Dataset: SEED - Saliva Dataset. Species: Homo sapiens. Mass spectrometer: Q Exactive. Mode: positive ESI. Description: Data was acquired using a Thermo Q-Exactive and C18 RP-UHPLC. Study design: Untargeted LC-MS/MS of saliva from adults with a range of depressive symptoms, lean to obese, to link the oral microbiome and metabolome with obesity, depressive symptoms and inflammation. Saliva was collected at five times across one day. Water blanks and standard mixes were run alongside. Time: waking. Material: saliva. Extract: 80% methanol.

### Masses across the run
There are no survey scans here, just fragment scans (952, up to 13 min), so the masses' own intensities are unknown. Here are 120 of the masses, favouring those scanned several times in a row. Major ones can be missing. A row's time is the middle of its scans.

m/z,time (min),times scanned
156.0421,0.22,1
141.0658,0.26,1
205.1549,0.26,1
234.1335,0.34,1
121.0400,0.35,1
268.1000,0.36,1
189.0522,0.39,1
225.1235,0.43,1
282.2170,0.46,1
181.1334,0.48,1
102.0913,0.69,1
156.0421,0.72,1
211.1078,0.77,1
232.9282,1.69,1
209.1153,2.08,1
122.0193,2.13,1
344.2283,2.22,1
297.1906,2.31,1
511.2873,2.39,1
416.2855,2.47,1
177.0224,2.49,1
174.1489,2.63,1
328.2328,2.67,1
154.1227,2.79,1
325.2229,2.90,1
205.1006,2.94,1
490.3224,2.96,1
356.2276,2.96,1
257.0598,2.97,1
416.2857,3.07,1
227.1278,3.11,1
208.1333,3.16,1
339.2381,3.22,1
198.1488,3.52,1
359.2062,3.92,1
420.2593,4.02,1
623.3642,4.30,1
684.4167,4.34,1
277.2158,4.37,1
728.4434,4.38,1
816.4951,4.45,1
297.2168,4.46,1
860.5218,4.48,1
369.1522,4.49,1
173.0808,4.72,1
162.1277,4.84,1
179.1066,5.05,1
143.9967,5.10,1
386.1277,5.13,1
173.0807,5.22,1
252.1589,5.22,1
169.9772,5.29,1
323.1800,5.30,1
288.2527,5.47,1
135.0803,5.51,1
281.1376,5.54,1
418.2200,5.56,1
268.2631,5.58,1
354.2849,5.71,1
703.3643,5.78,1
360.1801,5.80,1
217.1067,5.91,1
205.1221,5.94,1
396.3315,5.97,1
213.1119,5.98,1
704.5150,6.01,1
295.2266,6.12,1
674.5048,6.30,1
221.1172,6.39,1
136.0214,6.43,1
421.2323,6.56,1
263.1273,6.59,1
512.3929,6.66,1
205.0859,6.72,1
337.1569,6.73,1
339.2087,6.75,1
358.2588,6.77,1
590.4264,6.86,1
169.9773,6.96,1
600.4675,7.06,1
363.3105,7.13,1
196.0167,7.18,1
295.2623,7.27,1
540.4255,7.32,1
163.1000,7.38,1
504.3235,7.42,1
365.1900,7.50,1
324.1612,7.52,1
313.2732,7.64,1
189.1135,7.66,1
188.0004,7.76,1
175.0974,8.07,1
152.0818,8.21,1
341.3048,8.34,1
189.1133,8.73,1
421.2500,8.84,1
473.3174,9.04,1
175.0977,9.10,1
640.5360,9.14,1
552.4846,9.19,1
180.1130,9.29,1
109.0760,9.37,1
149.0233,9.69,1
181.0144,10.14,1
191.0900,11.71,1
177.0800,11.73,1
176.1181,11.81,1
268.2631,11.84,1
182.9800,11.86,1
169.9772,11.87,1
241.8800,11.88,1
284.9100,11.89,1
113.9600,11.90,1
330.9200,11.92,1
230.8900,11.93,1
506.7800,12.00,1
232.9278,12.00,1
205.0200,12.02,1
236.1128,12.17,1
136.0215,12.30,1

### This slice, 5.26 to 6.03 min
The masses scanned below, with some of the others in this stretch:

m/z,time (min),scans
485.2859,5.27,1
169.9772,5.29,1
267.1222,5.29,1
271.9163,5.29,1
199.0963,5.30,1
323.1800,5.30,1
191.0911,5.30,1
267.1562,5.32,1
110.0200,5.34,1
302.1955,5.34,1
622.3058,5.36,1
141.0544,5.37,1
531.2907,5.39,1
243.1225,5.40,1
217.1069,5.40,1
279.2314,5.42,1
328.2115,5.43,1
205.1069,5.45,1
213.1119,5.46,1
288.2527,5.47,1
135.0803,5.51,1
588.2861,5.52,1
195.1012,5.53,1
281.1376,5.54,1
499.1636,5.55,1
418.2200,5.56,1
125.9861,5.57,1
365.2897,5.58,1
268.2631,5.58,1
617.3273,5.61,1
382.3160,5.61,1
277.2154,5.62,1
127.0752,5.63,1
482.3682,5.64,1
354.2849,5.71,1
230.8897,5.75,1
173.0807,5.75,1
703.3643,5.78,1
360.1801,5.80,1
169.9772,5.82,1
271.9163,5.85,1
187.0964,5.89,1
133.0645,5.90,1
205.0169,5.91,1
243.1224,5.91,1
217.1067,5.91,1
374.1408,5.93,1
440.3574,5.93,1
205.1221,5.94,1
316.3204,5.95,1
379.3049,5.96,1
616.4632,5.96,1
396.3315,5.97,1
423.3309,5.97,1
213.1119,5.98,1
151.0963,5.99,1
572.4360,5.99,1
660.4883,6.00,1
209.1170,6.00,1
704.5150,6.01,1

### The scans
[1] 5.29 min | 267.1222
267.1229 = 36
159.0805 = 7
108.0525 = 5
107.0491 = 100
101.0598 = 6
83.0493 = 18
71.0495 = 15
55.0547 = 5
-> Level 3: related to the [M+H-H2O]+ ion of Phomopsolid B, CC=C(C)C(=O)OC1C=CC(=O)OC1C=CC(O)C(C)O, with -C (-12.0000 Da). That gives C14H19O5+. The formula is firmer than the structure.
Fragment ions:
267.1229 precursor
107.0491 C7H7O+
101.0598 C5H9O2+
83.0493 C5H7O+
71.0495 C4H7O+
55.0547 C4H7+

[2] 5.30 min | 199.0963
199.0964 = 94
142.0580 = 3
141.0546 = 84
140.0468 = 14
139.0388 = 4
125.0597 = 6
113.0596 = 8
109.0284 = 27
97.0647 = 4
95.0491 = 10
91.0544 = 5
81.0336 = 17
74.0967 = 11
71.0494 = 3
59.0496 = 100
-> Composition C10H15O4+; not identified further. Estimated probability 0.99.
Fragment ions:
199.0964 precursor
141.0546 C7H9O3+ (loss of C3H6O)
140.0468 C7H8O3+•
125.0597 C7H9O2+ (loss of C3H6O2)
113.0596 C6H9O2+ (loss of C4H6O2)
109.0284 C6H5O2+ (loss of C4H10O2)
97.0647 C6H9O+
95.0491 C6H7O+
91.0544 C7H7+
81.0336 C5H5O+
59.0496 C3H7O+

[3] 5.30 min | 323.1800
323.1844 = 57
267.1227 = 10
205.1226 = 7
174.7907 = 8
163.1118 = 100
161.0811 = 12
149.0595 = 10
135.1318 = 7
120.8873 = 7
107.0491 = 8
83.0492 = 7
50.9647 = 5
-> Fragments with one fitting formula: 163.1118 C11H15O+, 161.0811 C7H13O4+, 107.0491 C7H7O+, 83.0492 C5H7O+. Ranked ion formulas (unconfirmed): C13H27N2O7+ 0.15. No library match.

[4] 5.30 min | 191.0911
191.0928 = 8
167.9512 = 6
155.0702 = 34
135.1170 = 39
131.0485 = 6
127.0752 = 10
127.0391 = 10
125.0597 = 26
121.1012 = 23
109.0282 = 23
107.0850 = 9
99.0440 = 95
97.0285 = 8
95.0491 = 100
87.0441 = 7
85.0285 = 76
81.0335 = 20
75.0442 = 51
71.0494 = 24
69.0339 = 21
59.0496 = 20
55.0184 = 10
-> Composition C8H15O5+; not identified further. Estimated probability 1.00.
Fragment ions:
191.0928 precursor
155.0702 C8H11O3+ (loss of 2 H2O)
127.0752 C7H11O2+ (loss of CH2O2 + H2O)
127.0391 C6H7O3+
125.0597 C7H9O2+
109.0282 C6H5O2+
99.0440 C5H7O2+ (loss of C3H8O3)
97.0285 C5H5O2+
95.0491 C6H7O+
87.0441 C4H7O2+
85.0285 C4H5O2+
81.0335 C5H5O+
75.0442 C3H7O2+
71.0494 C4H7O+
69.0339 C4H5O+
59.0496 C3H7O+
55.0184 C3H3O+
Possible structures (probability):
2,3-dimethoxy-6,8-dioxabicyclo[3.2.1]octan-4-ol, COC1C2COC(O2)C(O)C1OC as [M+H]+: 0.10
COCC1OC(O)C(OC)C(O)C1O as [M+H-H2O]+: 0.09
none of these: 0.81

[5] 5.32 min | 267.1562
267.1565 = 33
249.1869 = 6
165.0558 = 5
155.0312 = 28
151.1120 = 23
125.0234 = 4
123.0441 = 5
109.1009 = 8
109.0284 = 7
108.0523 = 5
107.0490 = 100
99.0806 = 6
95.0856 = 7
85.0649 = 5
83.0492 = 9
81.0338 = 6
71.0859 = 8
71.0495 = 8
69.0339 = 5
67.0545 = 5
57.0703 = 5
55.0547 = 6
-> C13H24NaO4+; most likely C13H24O4 as [M+Na]+. No structure assigned. A better scan would help confirm this. Estimated probability 0.87.
Fragment ions:
267.1565 precursor
155.0312 C5H8NaO4+
151.1120 C10H15O+
123.0441 C7H7O2+
109.1009 C8H13+
109.0284 C6H5O2+
107.0490 C7H7O+
99.0806 C6H11O+
95.0856 C7H11+
85.0649 C5H9O+
83.0492 C5H7O+
81.0338 C5H5O+
71.0859 C5H11+
71.0495 C4H7O+
69.0339 C4H5O+
67.0545 C5H7+
57.0703 C4H9+
55.0547 C4H7+

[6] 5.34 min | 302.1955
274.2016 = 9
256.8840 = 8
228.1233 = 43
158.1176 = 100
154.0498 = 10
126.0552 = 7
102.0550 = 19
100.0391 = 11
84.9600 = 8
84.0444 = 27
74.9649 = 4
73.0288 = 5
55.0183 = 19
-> C15H28NO5+; most likely C15H27NO5 as [M+H]+. No structure assigned. Estimated probability 0.86.
Fragment ions:
274.2016 C14H28NO4+ (loss of CO)
228.1233 C11H18NO4+ (loss of C4H10O)
158.1176 C8H16NO2+
154.0498 C7H8NO3+
126.0552 C6H8NO2+
102.0550 C4H8NO2+
100.0391 C4H6NO2+
84.0444 C4H6NO+
73.0288 C3H5O2+
55.0183 C3H3O+

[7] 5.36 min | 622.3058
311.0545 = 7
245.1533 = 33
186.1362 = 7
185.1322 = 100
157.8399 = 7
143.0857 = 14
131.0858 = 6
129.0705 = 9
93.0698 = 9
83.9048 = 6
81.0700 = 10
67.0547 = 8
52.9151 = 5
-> Ion formula probably C28H48NO14+. Estimated probability 0.76.
Fragment ions:
311.0545 C17H11O6+
245.1533 C16H21O2+
185.1322 C14H17+
143.0857 C11H11+
131.0858 C10H11+
129.0705 C10H9+
93.0698 C7H9+
81.0700 C6H9+
67.0547 C5H7+
Possible structures for C28H44O14 [M+NH4]+ (probability):
C=C(C(=O)OC)C1CCC2(C)C(OC3OC(CO)C(O)C(O)C3O)CCC(=C)C2C1OC1OC(CO)C(O)C(O)C1O (in silico): 0.07
C=C(C(=O)OC)C1CCC2(C)C(OC3OC(CO)C(OC4OC(CO)C(O)C(O)C4O)C(O)C3O)CCC(=C)C2C1O (in silico): 0.03
none of these: 0.90

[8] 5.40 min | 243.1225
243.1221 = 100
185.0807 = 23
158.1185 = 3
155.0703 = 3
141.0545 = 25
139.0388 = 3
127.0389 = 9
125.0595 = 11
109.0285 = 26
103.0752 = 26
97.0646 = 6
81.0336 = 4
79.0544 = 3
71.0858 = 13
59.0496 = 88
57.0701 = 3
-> Composition C12H19O5+; not identified further. Estimated probability 0.99.
Fragment ions:
243.1221 precursor
185.0807 C9H13O4+ (loss of C3H6O)
141.0545 C7H9O3+
127.0389 C6H7O3+
125.0595 C7H9O2+
109.0285 C6H5O2+
103.0752 C5H11O2+
97.0646 C6H9O+
81.0336 C5H5O+
71.0858 C5H11+
59.0496 C3H7O+

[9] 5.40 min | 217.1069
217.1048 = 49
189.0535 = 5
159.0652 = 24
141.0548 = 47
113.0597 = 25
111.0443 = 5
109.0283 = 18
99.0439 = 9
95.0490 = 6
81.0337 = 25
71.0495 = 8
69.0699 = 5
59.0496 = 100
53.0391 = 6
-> Composition C10H17O5+; not identified further. Estimated probability 0.93.
Fragment ions:
217.1048 precursor
159.0652 C7H11O4+ (loss of C3H6O)
141.0548 C7H9O3+ (loss of C3H8O2)
113.0597 C6H9O2+
111.0443 C6H7O2+
109.0283 C6H5O2+
99.0439 C5H7O2+
95.0490 C6H7O+
81.0337 C5H5O+
71.0495 C4H7O+
69.0699 C5H9+
59.0496 C3H7O+
53.0391 C4H5+

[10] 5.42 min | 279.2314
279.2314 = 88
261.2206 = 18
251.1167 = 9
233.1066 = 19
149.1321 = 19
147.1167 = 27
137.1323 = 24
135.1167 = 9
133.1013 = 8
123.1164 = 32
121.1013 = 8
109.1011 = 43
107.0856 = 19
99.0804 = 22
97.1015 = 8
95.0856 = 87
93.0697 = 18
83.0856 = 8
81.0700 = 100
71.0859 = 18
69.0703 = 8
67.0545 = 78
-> Composition C18H31O2+; not identified further. Estimated probability 1.00.
Fragment ions:
279.2314 precursor
261.2206 C18H29O+ (loss of H2O)
149.1321 C11H17+
147.1167 C11H15+
137.1323 C10H17+
135.1167 C10H15+
133.1013 C10H13+
123.1164 C9H15+
121.1013 C9H13+
109.1011 C8H13+
107.0856 C8H11+
99.0804 C6H11O+
97.1015 C7H13+
95.0856 C7H11+
93.0697 C7H9+
83.0856 C6H11+
81.0700 C6H9+
71.0859 C5H11+
69.0703 C5H9+
67.0545 C5H7+

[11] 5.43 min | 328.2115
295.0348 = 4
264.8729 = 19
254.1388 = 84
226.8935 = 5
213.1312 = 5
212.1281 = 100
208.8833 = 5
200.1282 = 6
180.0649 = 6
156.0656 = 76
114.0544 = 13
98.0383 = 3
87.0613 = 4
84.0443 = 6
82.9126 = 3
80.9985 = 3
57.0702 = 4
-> Ion formula probably C17H30NO5+. Estimated probability 0.60.
Fragment ions:
254.1388 C13H20NO4+ (loss of C4H10O)
212.1281 C11H18NO3+
200.1282 C10H18NO3+
180.0649 C9H10NO3+
156.0656 C7H10NO3+
114.0544 C5H8NO2+
84.0443 C4H6NO+
57.0702 C4H9+

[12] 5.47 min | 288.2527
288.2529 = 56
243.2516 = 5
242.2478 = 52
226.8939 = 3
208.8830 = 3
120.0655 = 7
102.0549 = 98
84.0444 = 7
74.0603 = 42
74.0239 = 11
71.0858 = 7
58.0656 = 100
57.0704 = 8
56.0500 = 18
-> C16H34NO3+; most likely C16H33NO3 as [M+H]+. No structure assigned. Estimated probability 0.95.
Fragment ions:
288.2529 precursor
242.2478 C15H32NO+ (loss of CH2O2)
120.0655 C4H10NO3+
102.0549 C4H8NO2+
84.0444 C4H6NO+
74.0603 C3H8NO+
74.0239 C2H4NO2+
71.0858 C5H11+
58.0656 C3H8N+
57.0704 C4H9+
56.0500 C3H6N+

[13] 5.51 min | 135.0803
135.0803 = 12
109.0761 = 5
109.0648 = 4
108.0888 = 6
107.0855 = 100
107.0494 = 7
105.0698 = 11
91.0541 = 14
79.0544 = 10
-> Composition C9H11O+; not identified further. Estimated probability 1.00.
Fragment ions:
135.0803 precursor
109.0648 C7H9O+ (loss of C2H2)
107.0855 C8H11+ (loss of CO)
107.0494 C7H7O+ (loss of C2H4)
105.0698 C8H9+ (loss of CH2O)
91.0541 C7H7+ (loss of C2H4O)
79.0544 C6H7+ (loss of C3H4O)

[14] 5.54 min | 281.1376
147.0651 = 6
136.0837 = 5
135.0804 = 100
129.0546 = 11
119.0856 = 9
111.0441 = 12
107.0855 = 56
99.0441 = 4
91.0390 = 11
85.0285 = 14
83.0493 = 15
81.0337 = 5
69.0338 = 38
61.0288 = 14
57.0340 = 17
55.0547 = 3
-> Composition C15H21O5+; not identified further. Estimated probability 1.00.
Fragment ions:
147.0651 C6H11O4+
135.0804 C9H11O+
129.0546 C6H9O3+
119.0856 C9H11+
111.0441 C6H7O2+
107.0855 C8H11+
91.0390 C3H7O3+
85.0285 C4H5O2+
83.0493 C5H7O+
81.0337 C5H5O+
69.0338 C4H5O+
61.0288 C2H5O2+
57.0340 C3H5O+
Possible structures for C15H22O6 [M+H-H2O]+ (probability):
Cc1ccc(C2OC(CO)C(O)C(C(O)CO)O2)cc1C: 0.27
Cc1ccc(C2OCC(O)C(C(O)C(O)CO)O2)cc1C: 0.09
Cc1ccc(C2OCC(O)C(C(O)C(O)CO)O2)c(C)c1: 0.07
none of these: 0.57

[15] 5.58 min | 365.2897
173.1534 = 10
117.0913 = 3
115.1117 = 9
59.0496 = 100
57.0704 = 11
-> C19H41O6+; most likely C19H40O6 as [M+H]+. No structure assigned. Estimated probability 0.98.
Fragment ions:
173.1534 C10H21O2+
115.1117 C7H15O+
59.0496 C3H7O+
57.0704 C4H9+
Possible structures for C19H40O6 [M+H]+ (probability):
5,8,11,14-tetramethyl-4,7,10,13,16-pentaoxaicosan-2-ol, CCCCOCC(C)OCC(C)OCC(C)OCC(C)OCC(C)O: 0.08
CCCCOC(C)COC(C)COC(C)COC(C)COC(C)CO: 0.06
none of these: 0.86

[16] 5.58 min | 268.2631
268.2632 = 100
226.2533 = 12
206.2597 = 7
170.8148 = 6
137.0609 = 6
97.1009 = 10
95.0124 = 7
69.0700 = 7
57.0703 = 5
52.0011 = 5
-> Composition C17H34NO+; not identified further. Estimated probability 0.98.
Fragment ions:
268.2632 precursor
226.2533 C15H32N+ (loss of C2H2O)
97.1009 C7H13+
69.0700 C5H9+
57.0703 C4H9+

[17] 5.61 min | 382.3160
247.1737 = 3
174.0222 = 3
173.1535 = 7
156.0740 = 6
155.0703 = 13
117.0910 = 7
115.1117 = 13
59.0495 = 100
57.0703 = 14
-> Elutes with scan 15, and the two masses fit one molecule, C19H40O6, as [M+H]+ there and [M+NH4]+ here. The ion is then C19H44NO6+.
Fragment ions:
173.1535 C10H21O2+
155.0703 C8H11O3+
117.0910 C6H13O2+
115.1117 C7H15O+
59.0495 C3H7O+
57.0703 C4H9+
Possible structures for C19H40O6 [M+NH4]+ (probability):
5,8,11,14-tetramethyl-4,7,10,13,16-pentaoxaicosan-2-ol, CCCCOCC(C)OCC(C)OCC(C)OCC(C)OCC(C)O: 0.21
CCCCOC(C)COC(C)COC(C)COC(C)COC(C)CO: 0.10
CC(C)COC(C)COC(C)COC(C)COC(C)COC(C)CO: 0.06
none of these: 0.63

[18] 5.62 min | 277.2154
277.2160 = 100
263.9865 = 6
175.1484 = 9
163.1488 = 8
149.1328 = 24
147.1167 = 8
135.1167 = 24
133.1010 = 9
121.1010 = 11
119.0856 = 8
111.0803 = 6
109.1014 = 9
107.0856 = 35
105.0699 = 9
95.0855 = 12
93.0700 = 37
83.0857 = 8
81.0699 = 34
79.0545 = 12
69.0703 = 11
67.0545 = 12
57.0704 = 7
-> Composition C18H29O2+; not identified further. Estimated probability 1.00. Likely class: Fatty Acyls.
Fragment ions:
277.2160 precursor
175.1484 C13H19+
163.1488 C12H19+
149.1328 C11H17+
147.1167 C11H15+
135.1167 C10H15+
133.1010 C10H13+
121.1010 C9H13+
119.0856 C9H11+
111.0803 C7H11O+
109.1014 C8H13+
107.0856 C8H11+
105.0699 C8H9+
95.0855 C7H11+
93.0700 C7H9+
83.0857 C6H11+
81.0699 C6H9+
79.0545 C6H7+
69.0703 C5H9+
67.0545 C5H7+
57.0704 C4H9+

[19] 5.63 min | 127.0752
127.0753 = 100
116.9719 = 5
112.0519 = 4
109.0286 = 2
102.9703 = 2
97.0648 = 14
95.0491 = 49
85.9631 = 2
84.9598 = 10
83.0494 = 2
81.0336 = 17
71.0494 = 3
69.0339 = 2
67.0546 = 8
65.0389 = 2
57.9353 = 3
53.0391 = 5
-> C7H11O2+; most likely C7H10O2 as [M+H]+. No structure assigned. Estimated probability 0.75.
Fragment ions:
127.0753 precursor
97.0648 C6H9O+ (loss of CH2O)
95.0491 C6H7O+ (loss of CH4O)
81.0336 C5H5O+ (loss of C2H6O)
71.0494 C4H7O+ (loss of C3H4O)
69.0339 C4H5O+ (loss of C3H6O)
67.0546 C5H7+ (loss of C2H4O2)
65.0389 C5H5+ (loss of C2H6O2)
53.0391 C4H5+ (loss of C3H6O2)

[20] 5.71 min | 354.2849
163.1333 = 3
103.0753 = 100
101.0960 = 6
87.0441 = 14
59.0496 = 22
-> C17H40NO6+; most likely C17H36O6 as [M+NH4]+. No structure assigned. Estimated probability 0.94.
Fragment ions:
103.0753 C5H11O2+
101.0960 C6H13O+
87.0441 C4H7O2+
59.0496 C3H7O+
Possible structures for C17H36O6 [M+NH4]+ (probability):
CCCCOCCOCCOCOCCOCCOCCCC: 0.42
none of these: 0.58

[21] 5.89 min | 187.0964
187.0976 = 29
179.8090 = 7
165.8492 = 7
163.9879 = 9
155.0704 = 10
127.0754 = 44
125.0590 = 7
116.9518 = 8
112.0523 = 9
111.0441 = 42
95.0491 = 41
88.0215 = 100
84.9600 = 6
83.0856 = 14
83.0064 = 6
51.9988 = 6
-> Composition C9H15O4+; not identified further. Estimated probability 0.98.
Fragment ions:
187.0976 precursor
155.0704 C8H11O3+ (loss of CH4O)
127.0754 C7H11O2+ (loss of C2H4O2)
125.0590 C7H9O2+ (loss of C2H6O2)
111.0441 C6H7O2+ (loss of C3H8O2)
95.0491 C6H7O+ (loss of C3H8O3)
83.0856 C6H11+

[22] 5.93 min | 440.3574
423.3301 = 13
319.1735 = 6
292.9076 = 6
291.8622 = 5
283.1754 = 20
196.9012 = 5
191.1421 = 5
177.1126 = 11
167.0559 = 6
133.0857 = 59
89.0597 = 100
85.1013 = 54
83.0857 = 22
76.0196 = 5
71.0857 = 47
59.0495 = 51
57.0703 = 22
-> C22H50NO7+; most likely C22H46O7 as [M+NH4]+. No structure assigned. Estimated probability 0.96.
Fragment ions:
423.3301 C22H47O7+ (loss of NH3)
283.1754 C12H27O7+
177.1126 C8H17O4+
167.0559 C5H11O6+
133.0857 C6H13O3+
89.0597 C4H9O2+
85.1013 C6H13+
83.0857 C6H11+
71.0857 C5H11+
59.0495 C3H7O+
57.0703 C4H9+
Possible structures for C22H46O7 [M+NH4]+ (probability):
CCCCCCCCCCOCCOCCOCCOCCOCCOCCO: 0.44
CC(C)CCCCCCCOCCOCCOCCOCCOCCOCCO: 0.07
none of these: 0.49

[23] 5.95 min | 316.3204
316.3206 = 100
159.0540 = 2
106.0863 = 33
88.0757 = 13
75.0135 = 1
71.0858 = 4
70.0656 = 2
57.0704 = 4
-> Composition C19H42NO2+; not identified further. Estimated probability 1.00.
Fragment ions:
316.3206 precursor
71.0858 C5H11+
57.0704 C4H9+

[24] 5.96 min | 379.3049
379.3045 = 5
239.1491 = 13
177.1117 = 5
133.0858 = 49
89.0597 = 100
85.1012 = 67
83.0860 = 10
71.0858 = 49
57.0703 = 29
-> Composition C20H43O6+; not identified further. Estimated probability 1.00.
Fragment ions:
379.3045 precursor
239.1491 C10H23O6+
177.1117 C8H17O4+
133.0858 C6H13O3+
89.0597 C4H9O2+
85.1012 C6H13+
83.0860 C6H11+
71.0858 C5H11+
57.0703 C4H9+

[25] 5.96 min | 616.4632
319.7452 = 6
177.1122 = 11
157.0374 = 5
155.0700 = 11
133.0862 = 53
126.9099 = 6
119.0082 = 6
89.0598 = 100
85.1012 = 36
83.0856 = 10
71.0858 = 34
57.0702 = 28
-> C30H66NO11+; most likely C30H62O11 as [M+NH4]+. No structure assigned. Estimated probability 0.99.
Fragment ions:
177.1122 C8H17O4+
155.0700 C8H11O3+
133.0862 C6H13O3+
89.0598 C4H9O2+
85.1012 C6H13+
83.0856 C6H11+
71.0858 C5H11+
57.0702 C4H9+
Possible structures for C30H62O11 [M+NH4]+ (probability):
CCCCCCCCCCOCCOCCOCCOCCOCCOCCOCCOCCOCCOCCO: 0.48
CC(C)CCCCCCCOCCOCCOCCOCCOCCOCCOCCOCCOCCOCCO (in silico): 0.03
none of these: 0.49

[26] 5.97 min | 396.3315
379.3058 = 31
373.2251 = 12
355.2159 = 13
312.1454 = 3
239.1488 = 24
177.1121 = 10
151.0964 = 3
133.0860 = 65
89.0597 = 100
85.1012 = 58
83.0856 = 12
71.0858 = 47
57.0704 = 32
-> Tentatively 2-[2-[2-[2-(2-decoxyethoxy)ethoxy]ethoxy]ethoxy]ethanol, CCCCCCCCCCOCCOCCOCCOCCOCCO or a related isomer (C20H42O6, [M+NH4]+). Estimated probability 0.52.
Fragment ions:
379.3058 C20H43O6+ (loss of NH3)
239.1488 C10H23O6+
177.1121 C8H17O4+
133.0860 C6H13O3+
89.0597 C4H9O2+
85.1012 C6H13+
83.0856 C6H11+
71.0858 C5H11+
57.0704 C4H9+

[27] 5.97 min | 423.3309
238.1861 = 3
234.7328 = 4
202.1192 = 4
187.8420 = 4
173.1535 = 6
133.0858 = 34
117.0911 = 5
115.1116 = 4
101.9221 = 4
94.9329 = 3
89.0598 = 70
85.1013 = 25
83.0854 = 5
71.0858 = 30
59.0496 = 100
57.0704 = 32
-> Appears at about the same time as scan 22, and together they fit one molecule, C22H46O7, as [M+NH4]+ there and [M+H]+ here. That would make the ion C22H47O7+.
Fragment ions:
173.1535 C10H21O2+
133.0858 C6H13O3+
117.0911 C6H13O2+
115.1116 C7H15O+
89.0598 C4H9O2+
85.1013 C6H13+
83.0854 C6H11+
71.0858 C5H11+
59.0496 C3H7O+
57.0704 C4H9+

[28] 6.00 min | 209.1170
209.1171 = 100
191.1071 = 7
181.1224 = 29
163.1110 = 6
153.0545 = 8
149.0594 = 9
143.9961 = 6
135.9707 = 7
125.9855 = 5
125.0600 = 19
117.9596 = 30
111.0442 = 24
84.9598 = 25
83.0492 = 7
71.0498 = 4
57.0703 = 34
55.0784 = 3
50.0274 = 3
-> Composition C12H17O3+; not identified further. Estimated probability 1.00.
Fragment ions:
209.1171 precursor
191.1071 C12H15O2+ (loss of H2O)
181.1224 C11H17O2+ (loss of CO)
163.1110 C11H15O+ (loss of CH2O2)
153.0545 C8H9O3+ (loss of C4H8)
149.0594 C9H9O2+ (loss of C3H8O)
125.0600 C7H9O2+ (loss of C5H8O)
111.0442 C6H7O2+ (loss of C6H10O)
83.0492 C5H7O+
71.0498 C4H7O+
57.0703 C4H9+

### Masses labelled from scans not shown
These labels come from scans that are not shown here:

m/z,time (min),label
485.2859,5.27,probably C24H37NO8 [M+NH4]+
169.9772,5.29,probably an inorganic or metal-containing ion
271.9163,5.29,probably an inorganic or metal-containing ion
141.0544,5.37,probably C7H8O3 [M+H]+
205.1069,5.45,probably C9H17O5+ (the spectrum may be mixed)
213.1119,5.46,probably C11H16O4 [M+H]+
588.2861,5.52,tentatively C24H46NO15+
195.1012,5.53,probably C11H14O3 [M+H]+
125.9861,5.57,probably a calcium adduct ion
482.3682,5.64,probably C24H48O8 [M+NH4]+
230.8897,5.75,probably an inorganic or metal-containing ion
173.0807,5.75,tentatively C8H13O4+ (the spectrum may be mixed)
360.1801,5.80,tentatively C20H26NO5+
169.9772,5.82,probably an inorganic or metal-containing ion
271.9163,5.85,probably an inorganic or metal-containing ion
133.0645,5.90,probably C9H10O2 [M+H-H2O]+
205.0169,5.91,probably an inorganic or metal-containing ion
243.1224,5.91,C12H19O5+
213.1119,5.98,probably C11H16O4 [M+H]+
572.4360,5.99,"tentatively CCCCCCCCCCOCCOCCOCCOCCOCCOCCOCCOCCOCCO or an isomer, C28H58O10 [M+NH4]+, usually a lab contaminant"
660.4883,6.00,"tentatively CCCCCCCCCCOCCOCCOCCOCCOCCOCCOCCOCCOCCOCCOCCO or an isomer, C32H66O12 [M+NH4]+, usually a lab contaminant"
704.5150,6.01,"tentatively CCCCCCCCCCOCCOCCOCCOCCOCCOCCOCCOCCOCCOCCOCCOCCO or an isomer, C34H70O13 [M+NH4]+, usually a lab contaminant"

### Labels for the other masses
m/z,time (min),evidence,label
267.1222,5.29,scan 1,C14H19O5+
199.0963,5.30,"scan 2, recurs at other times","C10H15O4+ (perhaps background, or a peak's tail)"
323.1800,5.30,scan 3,unlabelled
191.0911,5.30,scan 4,C8H15O5+
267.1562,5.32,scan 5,probably C13H24O4 [M+Na]+
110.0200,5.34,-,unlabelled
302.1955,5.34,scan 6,probably C15H27NO5 [M+H]+
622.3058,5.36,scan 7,tentatively C28H48NO14+
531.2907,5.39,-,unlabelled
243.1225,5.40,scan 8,C12H19O5+
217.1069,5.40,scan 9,C10H17O5+
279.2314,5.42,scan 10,C18H31O2+
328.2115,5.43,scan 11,tentatively C17H30NO5+
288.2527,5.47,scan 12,probably C16H33NO3 [M+H]+
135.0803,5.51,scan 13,C9H11O+
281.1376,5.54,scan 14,C15H21O5+
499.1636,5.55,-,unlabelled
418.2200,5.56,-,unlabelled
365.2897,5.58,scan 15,probably C19H40O6 [M+H]+
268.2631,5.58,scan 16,C17H34NO+
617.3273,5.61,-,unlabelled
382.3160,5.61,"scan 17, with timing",probably [M+NH4]+ of the molecule that gives 365.2897 (C19H40O6)
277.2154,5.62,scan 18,C18H29O2+
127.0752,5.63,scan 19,probably C7H10O2 [M+H]+
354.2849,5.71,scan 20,probably C17H36O6 [M+NH4]+
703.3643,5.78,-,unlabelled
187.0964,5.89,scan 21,C9H15O4+
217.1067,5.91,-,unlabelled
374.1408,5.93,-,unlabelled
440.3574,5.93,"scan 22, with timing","probably [M+NH4]+ of the molecule that gives 423.3309 (C22H46O7), in a PEG-type series, so probably a contaminant"
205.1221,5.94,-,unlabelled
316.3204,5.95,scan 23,C19H42NO2+
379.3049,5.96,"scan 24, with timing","probably [M+H]+ of the molecule that gives 396.3315 (C20H42O6), usually a lab contaminant"
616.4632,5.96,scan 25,probably C30H62O11 [M+NH4]+
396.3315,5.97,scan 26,"tentatively 2-[2-[2-[2-(2-decoxyethoxy)ethoxy]ethoxy]ethoxy]ethanol or an isomer, C20H42O6 [M+NH4]+, usually a lab contaminant"
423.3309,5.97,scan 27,"probably C22H46O7 [M+H]+, in a PEG-type series, so probably a contaminant"
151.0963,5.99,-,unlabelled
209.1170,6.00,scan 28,C12H17O3+

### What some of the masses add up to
- At 5.58 min, 2 masses probably come from one molecule, C19H40O6: 365.2897 [M+H]+ and 382.3160 [M+NH4]+.
- At 5.97 min, 2 masses probably come from one molecule, tentatively 2-[2-[2-[2-(2-decoxyethoxy)ethoxy]ethoxy]ethoxy]ethanol or an isomer (C20H42O6), usually a lab contaminant: 396.3315 [M+NH4]+ and 379.3049 [M+H]+.
- At 5.97 min, 2 masses probably come from one molecule, C22H46O7, in a PEG-type series, so probably a contaminant: 423.3309 [M+H]+ and 440.3574 [M+NH4]+.